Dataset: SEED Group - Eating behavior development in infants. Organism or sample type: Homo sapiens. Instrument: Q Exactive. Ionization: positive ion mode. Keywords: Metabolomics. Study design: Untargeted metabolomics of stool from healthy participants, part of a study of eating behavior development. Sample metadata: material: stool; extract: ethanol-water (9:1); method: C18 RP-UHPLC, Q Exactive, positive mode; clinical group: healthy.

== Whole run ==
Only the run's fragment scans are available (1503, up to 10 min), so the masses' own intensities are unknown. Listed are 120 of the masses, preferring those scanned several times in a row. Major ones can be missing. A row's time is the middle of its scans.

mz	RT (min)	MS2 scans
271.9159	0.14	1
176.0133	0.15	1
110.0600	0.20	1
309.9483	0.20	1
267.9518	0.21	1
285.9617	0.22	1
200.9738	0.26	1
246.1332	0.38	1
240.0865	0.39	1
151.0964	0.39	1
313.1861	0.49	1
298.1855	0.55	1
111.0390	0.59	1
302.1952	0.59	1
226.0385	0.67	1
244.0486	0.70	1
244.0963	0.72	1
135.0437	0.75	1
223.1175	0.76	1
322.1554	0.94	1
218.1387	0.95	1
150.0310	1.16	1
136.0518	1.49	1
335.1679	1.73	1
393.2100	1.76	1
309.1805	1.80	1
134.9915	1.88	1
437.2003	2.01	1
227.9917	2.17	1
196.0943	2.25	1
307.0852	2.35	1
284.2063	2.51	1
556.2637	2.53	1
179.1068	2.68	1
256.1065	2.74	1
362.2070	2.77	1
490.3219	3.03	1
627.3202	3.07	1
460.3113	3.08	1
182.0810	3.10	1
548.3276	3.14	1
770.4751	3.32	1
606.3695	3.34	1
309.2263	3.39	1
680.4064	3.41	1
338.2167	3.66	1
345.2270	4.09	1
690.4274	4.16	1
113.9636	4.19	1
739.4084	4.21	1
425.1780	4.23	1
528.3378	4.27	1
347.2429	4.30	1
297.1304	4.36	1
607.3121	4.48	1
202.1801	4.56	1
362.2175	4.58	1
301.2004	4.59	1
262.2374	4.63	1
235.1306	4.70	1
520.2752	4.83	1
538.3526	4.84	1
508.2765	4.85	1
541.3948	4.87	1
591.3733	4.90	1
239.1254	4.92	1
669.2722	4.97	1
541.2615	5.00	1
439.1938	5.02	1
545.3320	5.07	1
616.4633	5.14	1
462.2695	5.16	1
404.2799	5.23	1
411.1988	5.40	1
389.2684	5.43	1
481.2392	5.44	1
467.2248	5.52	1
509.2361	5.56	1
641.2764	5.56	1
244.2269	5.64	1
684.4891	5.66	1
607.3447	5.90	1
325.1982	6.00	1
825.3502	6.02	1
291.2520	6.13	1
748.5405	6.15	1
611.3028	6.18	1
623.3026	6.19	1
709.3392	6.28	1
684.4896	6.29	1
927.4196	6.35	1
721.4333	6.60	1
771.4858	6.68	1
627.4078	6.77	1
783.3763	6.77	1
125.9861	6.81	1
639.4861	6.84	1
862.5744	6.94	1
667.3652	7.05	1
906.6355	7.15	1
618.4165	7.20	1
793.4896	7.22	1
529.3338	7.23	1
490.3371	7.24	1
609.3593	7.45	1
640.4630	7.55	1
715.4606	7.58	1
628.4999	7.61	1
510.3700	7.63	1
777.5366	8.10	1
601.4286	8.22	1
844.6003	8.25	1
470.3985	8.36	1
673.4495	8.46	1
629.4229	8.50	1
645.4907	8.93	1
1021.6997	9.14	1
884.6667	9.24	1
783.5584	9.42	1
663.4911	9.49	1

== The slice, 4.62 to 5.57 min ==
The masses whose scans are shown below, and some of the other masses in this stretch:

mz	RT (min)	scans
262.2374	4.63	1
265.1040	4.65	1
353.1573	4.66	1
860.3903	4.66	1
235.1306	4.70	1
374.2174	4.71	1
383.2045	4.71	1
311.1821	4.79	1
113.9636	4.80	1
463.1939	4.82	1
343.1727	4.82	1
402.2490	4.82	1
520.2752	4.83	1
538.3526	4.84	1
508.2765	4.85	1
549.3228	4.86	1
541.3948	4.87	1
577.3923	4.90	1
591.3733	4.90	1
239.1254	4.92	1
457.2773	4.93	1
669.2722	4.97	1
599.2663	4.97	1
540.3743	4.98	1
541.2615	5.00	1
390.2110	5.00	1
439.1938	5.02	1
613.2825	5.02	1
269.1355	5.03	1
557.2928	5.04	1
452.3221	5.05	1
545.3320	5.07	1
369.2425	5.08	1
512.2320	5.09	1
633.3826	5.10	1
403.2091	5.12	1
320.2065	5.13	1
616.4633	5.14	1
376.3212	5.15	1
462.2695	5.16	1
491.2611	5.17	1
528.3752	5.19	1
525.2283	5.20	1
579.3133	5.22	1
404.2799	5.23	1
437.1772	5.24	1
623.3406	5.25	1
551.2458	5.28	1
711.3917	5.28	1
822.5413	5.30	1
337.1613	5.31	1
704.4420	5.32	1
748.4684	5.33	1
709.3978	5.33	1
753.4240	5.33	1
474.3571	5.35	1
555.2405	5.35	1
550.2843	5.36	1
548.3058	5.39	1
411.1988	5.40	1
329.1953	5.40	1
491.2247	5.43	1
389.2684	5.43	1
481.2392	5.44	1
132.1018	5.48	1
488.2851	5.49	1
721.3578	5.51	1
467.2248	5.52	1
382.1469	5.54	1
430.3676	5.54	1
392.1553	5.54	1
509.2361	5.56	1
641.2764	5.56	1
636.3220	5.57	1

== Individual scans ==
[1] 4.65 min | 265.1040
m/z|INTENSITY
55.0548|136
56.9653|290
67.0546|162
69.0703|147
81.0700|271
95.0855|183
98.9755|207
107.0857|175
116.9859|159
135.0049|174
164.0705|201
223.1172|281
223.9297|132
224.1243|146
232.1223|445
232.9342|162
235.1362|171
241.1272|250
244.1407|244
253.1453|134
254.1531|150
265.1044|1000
By mass alone: 107.0857 C8H11+, 95.0855 C7H11+, 81.0700 C6H9+, 69.0703 C5H9+, 67.0546 C5H7+, 55.0548 C4H7+.

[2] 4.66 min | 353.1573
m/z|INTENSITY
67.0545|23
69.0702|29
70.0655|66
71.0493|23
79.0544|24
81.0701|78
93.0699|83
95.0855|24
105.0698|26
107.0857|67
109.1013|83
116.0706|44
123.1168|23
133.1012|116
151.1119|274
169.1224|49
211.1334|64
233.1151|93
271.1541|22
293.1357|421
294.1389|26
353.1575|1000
Losses from the precursor: C2H4O2 to 293.1357. By mass alone: 169.1224 C10H17O2+, 151.1119 C10H15O+, 123.1168 C9H15+, 116.0706 C5H10NO2+, 109.1013 C8H13+, 107.0857 C8H11+, 105.0698 C8H9+, 95.0855 C7H11+, 93.0699 C7H9+, 81.0701 C6H9+, 79.0544 C6H7+, 71.0493 C4H7O+, 70.0655 C4H8N+, 69.0702 C5H9+, 67.0545 C5H7+. Commonly read as 70.0655 (proline immonium), though other structures fit.

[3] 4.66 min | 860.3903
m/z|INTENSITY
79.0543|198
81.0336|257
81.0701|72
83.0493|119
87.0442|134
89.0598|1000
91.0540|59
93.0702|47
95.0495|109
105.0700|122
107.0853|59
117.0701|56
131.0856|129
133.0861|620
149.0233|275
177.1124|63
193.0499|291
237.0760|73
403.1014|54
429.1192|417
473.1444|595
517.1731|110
C40H62NO19+; most likely C40H58O19 as [M+NH4]+. No structure assigned. A better scan would help confirm this. Estimated probability 0.73.
Peaks: 473.1444 = C24H25O10+ | 429.1192 = C22H21O9+ | 403.1014 = C20H19O9+ | 237.0760 = C12H13O5+ | 193.0499 = C10H9O4+ | 177.1124 = C8H17O4+ | 149.0233 = C8H5O3+ | 131.0856 = C10H11+ | 117.0701 = C9H9+ | 107.0853 = C8H11+ | 105.0700 = C8H9+ | 95.0495 = C6H7O+ | 93.0702 = C7H9+ | 91.0540 = C7H7+ | 89.0598 = C4H9O2+ | 87.0442 = C4H7O2+ | 83.0493 = C5H7O+ | 81.0701 = C6H9+ | 81.0336 = C5H5O+ | 79.0543 = C6H7+

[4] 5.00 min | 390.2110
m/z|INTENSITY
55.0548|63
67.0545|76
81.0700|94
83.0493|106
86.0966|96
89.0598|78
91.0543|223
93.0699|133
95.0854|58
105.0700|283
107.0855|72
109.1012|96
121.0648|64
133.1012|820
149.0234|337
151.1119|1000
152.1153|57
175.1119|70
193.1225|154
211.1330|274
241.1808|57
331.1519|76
C18H32NO8+; most likely C18H28O8 as [M+NH4]+. No structure assigned. Estimated probability 0.99. Likely class: Carboxylic acids and derivatives.
Peaks: 241.1808 = C14H25O3+ | 211.1330 = C12H19O3+ | 193.1225 = C12H17O2+ | 175.1119 = C12H15O+ | 151.1119 = C10H15O+ | 149.0234 = C8H5O3+ | 121.0648 = C8H9O+ | 109.1012 = C8H13+ | 107.0855 = C8H11+ | 105.0700 = C8H9+ | 95.0854 = C7H11+ | 93.0699 = C7H9+ | 91.0543 = C7H7+ | 89.0598 = C4H9O2+ | 83.0493 = C5H7O+ | 81.0700 = C6H9+ | 67.0545 = C5H7+ | 55.0548 = C4H7+

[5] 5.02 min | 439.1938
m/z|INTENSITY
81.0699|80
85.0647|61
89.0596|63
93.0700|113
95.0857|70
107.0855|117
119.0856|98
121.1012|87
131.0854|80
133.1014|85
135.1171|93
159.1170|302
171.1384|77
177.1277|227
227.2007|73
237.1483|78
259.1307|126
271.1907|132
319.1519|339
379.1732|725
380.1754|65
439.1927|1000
C20H32NaO9+; most likely C20H32O9 as [M+Na]+. No structure assigned. Estimated probability 0.96. Likely class: Carboxylic acids and derivatives.
Peaks: 439.1927 = C20H32NaO9+ (precursor) | 379.1732 = C18H28NaO7+ loss of C2H4O2 | 319.1519 = C16H24NaO5+ | 271.1907 = C15H27O4+ | 259.1307 = C14H20NaO3+ | 237.1483 = C14H21O3+ | 227.2007 = C14H27O2+ | 177.1277 = C12H17O+ | 171.1384 = C10H19O2+ | 159.1170 = C12H15+ | 135.1171 = C10H15+ | 131.0854 = C10H11+ | 121.1012 = C9H13+ | 119.0856 = C9H11+ | 107.0855 = C8H11+ | 95.0857 = C7H11+ | 93.0700 = C7H9+ | 89.0596 = C4H9O2+ | 85.0647 = C5H9O+ | 81.0699 = C6H9+

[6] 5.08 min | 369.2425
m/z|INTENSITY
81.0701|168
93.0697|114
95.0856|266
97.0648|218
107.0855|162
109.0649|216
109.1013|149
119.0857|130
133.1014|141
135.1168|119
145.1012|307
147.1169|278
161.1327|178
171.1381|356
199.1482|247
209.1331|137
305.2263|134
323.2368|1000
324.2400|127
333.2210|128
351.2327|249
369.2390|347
Composition C24H33O3+; not identified further. Another ion of the same compound would help confirm this. Estimated probability 0.96.
Peaks: 369.2390 = C24H33O3+ (precursor) | 351.2327 = C24H31O2+ loss of H2O | 333.2210 = C24H29O+ loss of 2 H2O | 323.2368 = C23H31O+ loss of CH2O2 | 305.2263 = C23H29+ loss of CH2O2 + H2O | 209.1331 = C16H17+ | 199.1482 = C15H19+ | 171.1381 = C10H19O2+ | 161.1327 = C12H17+ | 147.1169 = C11H15+ | 145.1012 = C11H13+ | 135.1168 = C10H15+ | 119.0857 = C9H11+ | 109.1013 = C8H13+ | 109.0649 = C7H9O+ | 107.0855 = C8H11+ | 97.0648 = C6H9O+ | 95.0856 = C7H11+ | 93.0697 = C7H9+ | 81.0701 = C6H9+

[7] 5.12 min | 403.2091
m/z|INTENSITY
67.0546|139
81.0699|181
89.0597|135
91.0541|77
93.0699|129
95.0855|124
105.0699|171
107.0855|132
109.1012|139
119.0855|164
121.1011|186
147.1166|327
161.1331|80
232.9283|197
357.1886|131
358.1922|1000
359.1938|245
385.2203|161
C21H32NaO6+; most likely C21H32O6 as [M+Na]+. No structure assigned. A better scan would help confirm this. Estimated probability 0.81.
Peaks: 161.1331 = C12H17+ | 147.1166 = C11H15+ | 121.1011 = C9H13+ | 119.0855 = C9H11+ | 109.1012 = C8H13+ | 107.0855 = C8H11+ | 105.0699 = C8H9+ | 95.0855 = C7H11+ | 93.0699 = C7H9+ | 91.0541 = C7H7+ | 81.0699 = C6H9+ | 67.0546 = C5H7+

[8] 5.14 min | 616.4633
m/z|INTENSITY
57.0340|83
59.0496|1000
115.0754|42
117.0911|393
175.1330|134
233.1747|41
Likely PPG (10), CC(O)COC(C)COC(C)COC(C)COC(C)COC(C)COC(C)COC(C)COC(C)COC(C)CO (C30H62O11, [M+NH4]+). Estimated probability 0.81. Likely class: Organooxygen compounds.
Candidates for C30H62O11 [M+NH4]+, with the chance of each: PPG (10), CC(O)COC(C)COC(C)COC(C)COC(C)COC(C)COC(C)COC(C)COC(C)COC(C)CO: 81% | CC(O)COC(C)COC(C)COC(C)COC(C)COCC(C)OCC(C)OCC(C)OCC(C)OCC(C)O: 6% | something else: 13%
Peaks: 233.1747 = C12H25O4+ | 175.1330 = C9H19O3+ | 117.0911 = C6H13O2+ | 115.0754 = C6H11O2+ | 59.0496 = C3H7O+ | 57.0340 = C3H5O+

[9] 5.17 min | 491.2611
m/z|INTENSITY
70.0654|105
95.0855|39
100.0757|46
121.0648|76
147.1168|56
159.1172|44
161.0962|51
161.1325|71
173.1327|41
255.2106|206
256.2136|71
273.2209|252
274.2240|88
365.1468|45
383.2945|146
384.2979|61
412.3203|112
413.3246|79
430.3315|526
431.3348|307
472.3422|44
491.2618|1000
By mass alone: 173.1327 C13H17+, 161.1325 C12H17+, 159.1172 C12H15+, 147.1168 C11H15+, 121.0648 C8H9O+, 100.0757 C5H10NO+, 95.0855 C7H11+, 70.0654 C4H8N+. Commonly read as 70.0654 (proline immonium), though other structures fit.

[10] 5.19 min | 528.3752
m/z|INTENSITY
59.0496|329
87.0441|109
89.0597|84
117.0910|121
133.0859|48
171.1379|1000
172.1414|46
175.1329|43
[M+NH4]+ of C25H50O10; best candidate, uncertain: CCCCCCCC(=O)OCCOCCOCCOCCOCCOCCOCCOCCOC. Estimated probability 0.53.
Candidates for C25H50O10 [M+NH4]+, with the chance of each: CCCCCCCC(=O)OCCOCCOCCOCCOCCOCCOCCOCCOC: 53% | something else: 47%
Peaks: 175.1329 = C9H19O3+ | 171.1379 = C10H19O2+ | 117.0910 = C6H13O2+ | 89.0597 = C4H9O2+ | 87.0441 = C4H7O2+ | 59.0496 = C3H7O+

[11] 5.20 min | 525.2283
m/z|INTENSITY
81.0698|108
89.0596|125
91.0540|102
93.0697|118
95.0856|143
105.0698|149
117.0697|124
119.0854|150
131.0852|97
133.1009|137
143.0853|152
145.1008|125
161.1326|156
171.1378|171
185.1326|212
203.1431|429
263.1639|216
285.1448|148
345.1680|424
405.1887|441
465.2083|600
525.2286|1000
C24H38NaO11+; most likely C24H38O11 as [M+Na]+. No structure assigned. Estimated probability 0.75.
Peaks: 525.2286 = C24H38NaO11+ (precursor) | 465.2083 = C22H34NaO9+ loss of C2H4O2 | 345.1680 = C18H26NaO5+ | 285.1448 = C16H22NaO3+ | 263.1639 = C16H23O3+ | 203.1431 = C14H19O+ | 185.1326 = C14H17+ | 171.1378 = C10H19O2+ | 161.1326 = C12H17+ | 145.1008 = C11H13+ | 143.0853 = C11H11+ | 131.0852 = C10H11+ | 119.0854 = C9H11+ | 117.0697 = C9H9+ | 105.0698 = C8H9+ | 95.0856 = C7H11+ | 93.0697 = C7H9+ | 91.0540 = C7H7+ | 89.0596 = C4H9O2+ | 81.0698 = C6H9+

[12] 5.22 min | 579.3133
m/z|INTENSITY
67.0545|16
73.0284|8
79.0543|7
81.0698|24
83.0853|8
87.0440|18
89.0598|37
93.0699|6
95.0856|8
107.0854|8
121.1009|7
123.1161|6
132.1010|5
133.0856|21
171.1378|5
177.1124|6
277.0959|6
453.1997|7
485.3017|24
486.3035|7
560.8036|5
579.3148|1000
Tentative composition C26H52KO11+. Another ion of the same compound would help confirm this. Estimated probability 0.69.
Peaks: 579.3148 = C26H52KO11+ (precursor) | 177.1124 = C8H17O4+ | 171.1378 = C10H19O2+ | 123.1161 = C9H15+ | 121.1009 = C9H13+ | 107.0854 = C8H11+ | 95.0856 = C7H11+ | 93.0699 = C7H9+ | 89.0598 = C4H9O2+ | 87.0440 = C4H7O2+ | 83.0853 = C6H11+ | 81.0698 = C6H9+ | 79.0543 = C6H7+ | 73.0284 = C3H5O2+ | 67.0545 = C5H7+

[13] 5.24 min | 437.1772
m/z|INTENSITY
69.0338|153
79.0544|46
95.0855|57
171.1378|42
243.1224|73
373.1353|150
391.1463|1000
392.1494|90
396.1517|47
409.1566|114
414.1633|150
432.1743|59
By mass alone: 95.0855 C7H11+, 69.0338 C4H5O+.

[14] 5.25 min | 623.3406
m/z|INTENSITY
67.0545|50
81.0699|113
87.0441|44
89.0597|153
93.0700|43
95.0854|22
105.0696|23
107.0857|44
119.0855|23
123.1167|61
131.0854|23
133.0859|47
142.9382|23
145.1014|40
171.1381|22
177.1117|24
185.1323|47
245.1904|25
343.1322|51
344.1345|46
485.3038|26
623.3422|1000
By mass alone: 171.1381 C10H19O2+, 145.1014 C11H13+, 131.0854 C10H11+, 123.1167 C9H15+, 119.0855 C9H11+, 107.0857 C8H11+, 105.0696 C8H9+, 95.0854 C7H11+, 93.0700 C7H9+, 89.0597 C4H9O2+, 87.0441 C4H7O2+, 81.0699 C6H9+, 67.0545 C5H7+. Commonly read as 89.0597 (polyethylene glycol unit), though other structures fit.

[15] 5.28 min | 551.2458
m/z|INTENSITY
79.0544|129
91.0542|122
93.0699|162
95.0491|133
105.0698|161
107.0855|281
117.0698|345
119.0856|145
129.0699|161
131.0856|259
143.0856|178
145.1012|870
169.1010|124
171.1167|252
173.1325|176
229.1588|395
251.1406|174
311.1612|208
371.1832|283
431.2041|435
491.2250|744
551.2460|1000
C26H40NaO11+; most likely C26H40O11 as [M+Na]+. No structure assigned. Estimated probability 0.99.
Peaks: 551.2460 = C26H40NaO11+ (precursor) | 491.2250 = C24H36NaO9+ loss of C2H4O2 | 431.2041 = C22H32NaO7+ | 371.1832 = C20H28NaO5+ | 311.1612 = C18H24NaO3+ | 251.1406 = C16H20NaO+ | 229.1588 = C16H21O+ | 173.1325 = C13H17+ | 171.1167 = C13H15+ | 169.1010 = C13H13+ | 145.1012 = C11H13+ | 143.0856 = C11H11+ | 131.0856 = C10H11+ | 129.0699 = C10H9+ | 119.0856 = C9H11+ | 117.0698 = C9H9+ | 107.0855 = C8H11+ | 105.0698 = C8H9+ | 95.0491 = C6H7O+ | 93.0699 = C7H9+ | 91.0542 = C7H7+ | 79.0544 = C6H7+

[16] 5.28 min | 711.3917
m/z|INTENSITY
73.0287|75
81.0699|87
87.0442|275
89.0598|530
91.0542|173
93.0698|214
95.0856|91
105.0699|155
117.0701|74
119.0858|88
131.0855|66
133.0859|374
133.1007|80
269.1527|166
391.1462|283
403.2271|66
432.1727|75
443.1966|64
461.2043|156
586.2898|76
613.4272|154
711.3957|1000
By mass alone: 131.0855 C10H11+, 119.0858 C9H11+, 117.0701 C9H9+, 105.0699 C8H9+, 95.0856 C7H11+, 93.0698 C7H9+, 91.0542 C7H7+, 89.0598 C4H9O2+, 87.0442 C4H7O2+, 81.0699 C6H9+, 73.0287 C3H5O2+. Commonly read as 91.0542 (benzyl or tropylium), 89.0598 (polyethylene glycol unit), though other structures fit.

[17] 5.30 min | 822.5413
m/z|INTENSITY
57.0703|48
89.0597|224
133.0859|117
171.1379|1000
Likely CCCCCCCC(=O)OCCOCCOCCOCCOCCOCCOCCOCCOCCOCCOCCOCCOCCOCCOCCO (C38H76O17, [M+NH4]+). Estimated probability 0.73. Likely class: Fatty Acyls.
Candidates for C38H76O17 [M+NH4]+, with the chance of each: CCCCCCCC(=O)OCCOCCOCCOCCOCCOCCOCCOCCOCCOCCOCCOCCOCCOCCOCCO: 73% | CCCCC(CC)C(=O)OCCOCCOCCOCCOCCOCCOCCOCCOCCOCCOCCOCCOCCOCCOCCO: 4% | something else: 23%
Peaks: 171.1379 = C10H19O2+ (piece *CCOC(=O)CCCCCCC) | 89.0597 = C4H9O2+ (piece *CCOCCO) | 57.0703 = C4H9+ (piece *CCCC)

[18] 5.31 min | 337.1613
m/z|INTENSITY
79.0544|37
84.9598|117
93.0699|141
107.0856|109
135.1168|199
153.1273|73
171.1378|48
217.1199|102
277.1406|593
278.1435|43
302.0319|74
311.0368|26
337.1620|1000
C16H26NaO6+; most likely C16H26O6 as [M+Na]+. No structure assigned. Estimated probability 0.73.
Candidates for C16H26O6 [M+Na]+, with the chance of each: CC(=O)OCC(C)C1CC(OC(C)=O)C(C)C1COC(C)=O: 24% | CC(=O)OCC1(C)CCCC(OC(C)=O)C1(C)COC(C)=O: 11% | CC(=O)OC1CC(C)(C(C)C)CC(OC(C)=O)C1OC(C)=O: 8% | CC(=O)OCC(OC(C)=O)C(C)(C)C(C=C(C)C)OC(C)=O: 8% | something else: 49%
Peaks: 337.1620 = C16H26NaO6+ (precursor) | 277.1406 = C14H22NaO4+ loss of C2H4O2 | 217.1199 = C12H18NaO2+ | 171.1378 = C10H19O2+ | 153.1273 = C10H17O+ | 135.1168 = C10H15+ | 107.0856 = C8H11+ | 93.0699 = C7H9+ | 79.0544 = C6H7+

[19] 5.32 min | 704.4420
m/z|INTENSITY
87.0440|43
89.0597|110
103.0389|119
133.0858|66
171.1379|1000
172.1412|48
[M+NH4]+ of C32H62O15; best candidate, uncertain: CCCCCCCC(=O)OCCOCCOCCOCCOCCOCCOCCOCCOCCOCCOCCOCC(=O)O. Estimated probability 0.54.
Candidates for C32H62O15 [M+NH4]+, with the chance of each: CCCCCCCC(=O)OCCOCCOCCOCCOCCOCCOCCOCCOCCOCCOCCOCC(=O)O: 54% | CCCCCCCC(=O)OCCOC(=O)COCCOCCOCCOCCOCCOCCOCCOCCOCCOCCO (in silico): 3% | something else: 43%
Peaks: 171.1379 = C10H19O2+ | 103.0389 = C4H7O3+ | 89.0597 = C4H9O2+ | 87.0440 = C4H7O2+

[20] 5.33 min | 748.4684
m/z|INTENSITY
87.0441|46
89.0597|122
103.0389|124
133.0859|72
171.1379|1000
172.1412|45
C34H70NO16+; most likely C34H66O16 as [M+NH4]+. No structure assigned. Estimated probability 0.99.
Candidates for C34H66O16 [M+NH4]+, with the chance of each: CCCCCCCC(=O)OCCOCCOCCOCCOCCOCCOCCOCCOCCOCCOCCOCCOCC(=O)O: 46% | something else: 54%
Peaks: 171.1379 = C10H19O2+ | 103.0389 = C4H7O3+ | 89.0597 = C4H9O2+ | 87.0441 = C4H7O2+

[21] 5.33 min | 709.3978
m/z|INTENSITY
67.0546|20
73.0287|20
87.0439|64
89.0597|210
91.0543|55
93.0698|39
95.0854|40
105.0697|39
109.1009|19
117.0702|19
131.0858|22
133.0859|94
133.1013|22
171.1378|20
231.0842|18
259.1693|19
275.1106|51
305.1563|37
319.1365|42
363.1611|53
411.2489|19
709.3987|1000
Elutes with scan 19, and together they fit one molecule, C32H62O15, as [M+NH4]+ there and [M+Na]+ here. So this ion is probably C32H62NaO15+.
Peaks: 709.3987 = C32H62NaO15+ (precursor) | 363.1611 = C14H28NaO9+ | 319.1365 = C12H24NaO8+ | 305.1563 = C12H26NaO7+ | 275.1106 = C10H20NaO7+ | 259.1693 = C17H23O2+ | 231.0842 = C8H16NaO6+ | 171.1378 = C10H19O2+ | 131.0858 = C10H11+ | 117.0702 = C9H9+ | 109.1009 = C8H13+ | 105.0697 = C8H9+ | 95.0854 = C7H11+ | 93.0698 = C7H9+ | 91.0543 = C7H7+ | 89.0597 = C4H9O2+ | 87.0439 = C4H7O2+ | 73.0287 = C3H5O2+ | 67.0546 = C5H7+

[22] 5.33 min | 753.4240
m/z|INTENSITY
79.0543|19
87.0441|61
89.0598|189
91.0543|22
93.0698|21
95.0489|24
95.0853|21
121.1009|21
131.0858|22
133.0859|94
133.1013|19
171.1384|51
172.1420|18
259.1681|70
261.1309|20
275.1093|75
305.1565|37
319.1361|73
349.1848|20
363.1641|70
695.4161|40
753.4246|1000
Elutes with scan 20, and the two masses fit one molecule, C34H66O16, as [M+NH4]+ there and [M+Na]+ here. The ion is then C34H66NaO16+.
Candidates for C34H66O16 [M+Na]+, with the chance of each: CCCCCCCC(=O)OCCOCCOCCOCCOCCOCCOCCOCCOCCOCCOCCOCCOCC(=O)O: 41% | CCCCC(CC)C(=O)OCCOCCOCCOCCOCCOCCOCCOCCOCCOCCOCCOCCOCC(=O)O: 9% | something else: 50%
Peaks: 753.4246 = C34H66NaO16+ (precursor) | 695.4161 = C32H64NaO14+ loss of C2H2O2 | 319.1361 = C12H24NaO8+ | 305.1565 = C12H26NaO7+ | 275.1093 = C10H20NaO7+ | 261.1309 = C10H22NaO6+ | 171.1384 = C10H19O2+ | 131.0858 = C10H11+ | 121.1009 = C9H13+ | 95.0853 = C7H11+ | 95.0489 = C6H7O+ | 93.0698 = C7H9+ | 91.0543 = C7H7+ | 89.0598 = C4H9O2+ | 87.0441 = C4H7O2+ | 79.0543 = C6H7+

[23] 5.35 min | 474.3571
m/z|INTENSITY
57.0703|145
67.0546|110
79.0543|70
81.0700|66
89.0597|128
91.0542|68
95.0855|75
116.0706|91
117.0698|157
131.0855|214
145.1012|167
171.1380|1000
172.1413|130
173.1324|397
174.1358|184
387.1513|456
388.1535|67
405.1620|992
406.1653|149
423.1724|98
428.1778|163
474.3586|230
Tentative composition C29H48NO4+. Another ion of the same compound would help confirm this. Estimated probability 0.68.
Peaks: 474.3586 = C29H48NO4+ (precursor) | 173.1324 = C13H17+ | 171.1380 = C10H19O2+ | 145.1012 = C11H13+ | 131.0855 = C10H11+ | 117.0698 = C9H9+ | 116.0706 = C5H10NO2+ | 95.0855 = C7H11+ | 91.0542 = C7H7+ | 81.0700 = C6H9+ | 79.0543 = C6H7+ | 67.0546 = C5H7+ | 57.0703 = C4H9+

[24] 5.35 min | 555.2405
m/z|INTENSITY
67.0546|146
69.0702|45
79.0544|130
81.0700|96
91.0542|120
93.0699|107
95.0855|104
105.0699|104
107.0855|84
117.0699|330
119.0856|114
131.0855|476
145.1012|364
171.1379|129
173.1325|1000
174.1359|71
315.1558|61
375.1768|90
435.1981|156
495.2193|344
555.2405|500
C25H40NaO12+; most likely C25H40O12 as [M+Na]+. No structure assigned. Another ion of the same compound would help confirm this. Estimated probability 0.72.
Peaks: 555.2405 = C25H40NaO12+ (precursor) | 495.2193 = C23H36NaO10+ loss of C2H4O2 | 435.1981 = C21H32NaO8+ | 375.1768 = C19H28NaO6+ | 315.1558 = C17H24NaO4+ | 173.1325 = C13H17+ | 171.1379 = C10H19O2+ | 145.1012 = C11H13+ | 131.0855 = C10H11+ | 119.0856 = C9H11+ | 117.0699 = C9H9+ | 107.0855 = C8H11+ | 105.0699 = C8H9+ | 95.0855 = C7H11+ | 93.0699 = C7H9+ | 91.0542 = C7H7+ | 81.0700 = C6H9+ | 79.0544 = C6H7+ | 69.0702 = C5H9+ | 67.0546 = C5H7+

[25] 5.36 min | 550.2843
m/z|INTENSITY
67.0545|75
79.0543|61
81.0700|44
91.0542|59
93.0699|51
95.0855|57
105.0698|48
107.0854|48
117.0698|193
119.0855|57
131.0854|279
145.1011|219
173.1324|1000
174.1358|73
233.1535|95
Appears at about the same time as scan 24, and the two masses fit one molecule, C25H40O12, as [M+Na]+ there and [M+NH4]+ here. That would make the ion C25H44NO12+.
Peaks: 233.1535 = C15H21O2+ | 173.1324 = C13H17+ | 145.1011 = C11H13+ | 131.0854 = C10H11+ | 119.0855 = C9H11+ | 117.0698 = C9H9+ | 107.0854 = C8H11+ | 105.0698 = C8H9+ | 95.0855 = C7H11+ | 93.0699 = C7H9+ | 91.0542 = C7H7+ | 81.0700 = C6H9+ | 79.0543 = C6H7+ | 67.0545 = C5H7+

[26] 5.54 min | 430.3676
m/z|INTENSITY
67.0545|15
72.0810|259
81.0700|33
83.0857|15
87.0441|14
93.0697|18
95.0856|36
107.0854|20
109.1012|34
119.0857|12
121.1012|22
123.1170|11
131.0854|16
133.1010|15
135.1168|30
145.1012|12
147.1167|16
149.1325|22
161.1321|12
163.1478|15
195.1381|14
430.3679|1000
Tentative composition C28H48NO2+. Estimated probability 0.78. Likely class: Steroids and steroid derivatives.
Peaks: 430.3679 = C28H48NO2+ (precursor) | 195.1381 = C12H19O2+ | 163.1478 = C12H19+ | 161.1321 = C12H17+ | 149.1325 = C11H17+ | 147.1167 = C11H15+ | 145.1012 = C11H13+ | 135.1168 = C10H15+ | 131.0854 = C10H11+ | 123.1170 = C9H15+ | 121.1012 = C9H13+ | 119.0857 = C9H11+ | 109.1012 = C8H13+ | 107.0854 = C8H11+ | 95.0856 = C7H11+ | 93.0697 = C7H9+ | 87.0441 = C4H7O2+ | 83.0857 = C6H11+ | 81.0700 = C6H9+ | 72.0810 = C4H10N+ | 67.0545 = C5H7+

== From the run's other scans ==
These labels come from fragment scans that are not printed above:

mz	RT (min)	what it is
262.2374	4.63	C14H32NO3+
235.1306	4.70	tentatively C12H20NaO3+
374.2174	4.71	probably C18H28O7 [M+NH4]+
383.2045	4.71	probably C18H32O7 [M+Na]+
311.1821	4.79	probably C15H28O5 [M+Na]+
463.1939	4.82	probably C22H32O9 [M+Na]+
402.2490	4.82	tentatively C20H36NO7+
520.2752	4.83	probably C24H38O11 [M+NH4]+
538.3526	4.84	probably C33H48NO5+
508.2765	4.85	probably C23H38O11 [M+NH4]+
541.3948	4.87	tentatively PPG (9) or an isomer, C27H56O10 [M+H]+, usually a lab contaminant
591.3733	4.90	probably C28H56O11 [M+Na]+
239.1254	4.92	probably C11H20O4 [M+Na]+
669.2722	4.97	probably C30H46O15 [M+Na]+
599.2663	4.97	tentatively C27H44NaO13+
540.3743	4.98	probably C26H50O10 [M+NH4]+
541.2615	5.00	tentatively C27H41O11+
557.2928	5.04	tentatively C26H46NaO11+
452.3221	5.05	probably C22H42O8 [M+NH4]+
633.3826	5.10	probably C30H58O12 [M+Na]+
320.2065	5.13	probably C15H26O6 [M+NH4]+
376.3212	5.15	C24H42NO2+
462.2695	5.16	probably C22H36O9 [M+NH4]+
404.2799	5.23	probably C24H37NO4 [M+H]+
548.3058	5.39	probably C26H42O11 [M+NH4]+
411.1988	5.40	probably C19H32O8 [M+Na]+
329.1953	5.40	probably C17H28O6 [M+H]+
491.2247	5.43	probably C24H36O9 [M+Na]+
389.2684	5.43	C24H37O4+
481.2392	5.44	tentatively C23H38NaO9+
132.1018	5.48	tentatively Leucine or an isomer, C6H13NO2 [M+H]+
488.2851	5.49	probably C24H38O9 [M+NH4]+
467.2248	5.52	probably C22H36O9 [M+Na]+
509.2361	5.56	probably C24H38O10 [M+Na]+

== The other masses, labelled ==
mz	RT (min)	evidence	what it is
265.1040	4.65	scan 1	unknown
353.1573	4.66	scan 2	unknown
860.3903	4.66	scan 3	probably C40H58O19 [M+NH4]+
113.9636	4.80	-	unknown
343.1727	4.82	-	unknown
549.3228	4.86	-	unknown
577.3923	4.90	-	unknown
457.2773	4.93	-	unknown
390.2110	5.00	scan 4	probably C18H28O8 [M+NH4]+
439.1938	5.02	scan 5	probably C20H32O9 [M+Na]+
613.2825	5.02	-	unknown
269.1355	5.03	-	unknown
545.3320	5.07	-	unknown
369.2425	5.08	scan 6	probably C24H33O3+
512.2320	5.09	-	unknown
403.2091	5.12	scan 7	probably C21H32O6 [M+Na]+
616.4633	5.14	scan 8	likely PPG (10), C30H62O11 [M+NH4]+, usually a lab contaminant
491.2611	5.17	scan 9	unknown
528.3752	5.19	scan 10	tentatively CCCCCCCC(=O)OCCOCCOCCOCCOCCOCCOCCOCCOC, C25H50O10 [M+NH4]+, usually a lab contaminant
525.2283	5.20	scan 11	probably C24H38O11 [M+Na]+
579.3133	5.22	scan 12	tentatively C26H52KO11+
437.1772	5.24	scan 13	unknown
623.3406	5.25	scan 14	unknown
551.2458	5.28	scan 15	probably C26H40O11 [M+Na]+
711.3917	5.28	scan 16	unknown
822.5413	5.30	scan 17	likely CCCCCCCC(=O)OCCOCCOCCOCCOCCOCCOCCOCCOCCOCCOCCOCCOCCOCCOCCO, C38H76O17 [M+NH4]+, usually a lab contaminant
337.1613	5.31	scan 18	probably C16H26O6 [M+Na]+
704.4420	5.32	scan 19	tentatively CCCCCCCC(=O)OCCOCCOCCOCCOCCOCCOCCOCCOCCOCCOCCOCC(=O)O, C32H62O15 [M+NH4]+, usually a lab contaminant
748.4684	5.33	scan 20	probably C34H66O16 [M+NH4]+
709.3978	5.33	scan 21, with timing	probably [M+Na]+ of the molecule that gives 704.4420 (C32H62O15), usually a lab contaminant
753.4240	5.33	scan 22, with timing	probably [M+Na]+ of the molecule that gives 748.4684 (C34H66O16)
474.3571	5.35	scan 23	tentatively C29H48NO4+
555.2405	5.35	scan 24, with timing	probably [M+Na]+ of the molecule that gives 550.2843 (C25H40O12)
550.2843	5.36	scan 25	probably C25H40O12 [M+NH4]+
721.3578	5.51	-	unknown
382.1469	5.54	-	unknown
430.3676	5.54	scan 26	tentatively C28H48NO2+
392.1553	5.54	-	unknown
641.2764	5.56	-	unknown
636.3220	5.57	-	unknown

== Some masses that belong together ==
- At 5.32 min, 2 masses probably come from one molecule, tentatively CCCCCCCC(=O)OCCOCCOCCOCCOCCOCCOCCOCCOCCOCCOCCOCC(=O)O (C32H62O15), usually a lab contaminant: 704.4420 [M+NH4]+ and 709.3978 [M+Na]+.
- At 5.33 min, 2 masses probably come from one molecule, C34H66O16: 748.4684 [M+NH4]+ and 753.4240 [M+Na]+.
- At 5.36 min, 2 masses probably come from one molecule, C25H40O12: 550.2843 [M+NH4]+ and 555.2405 [M+Na]+.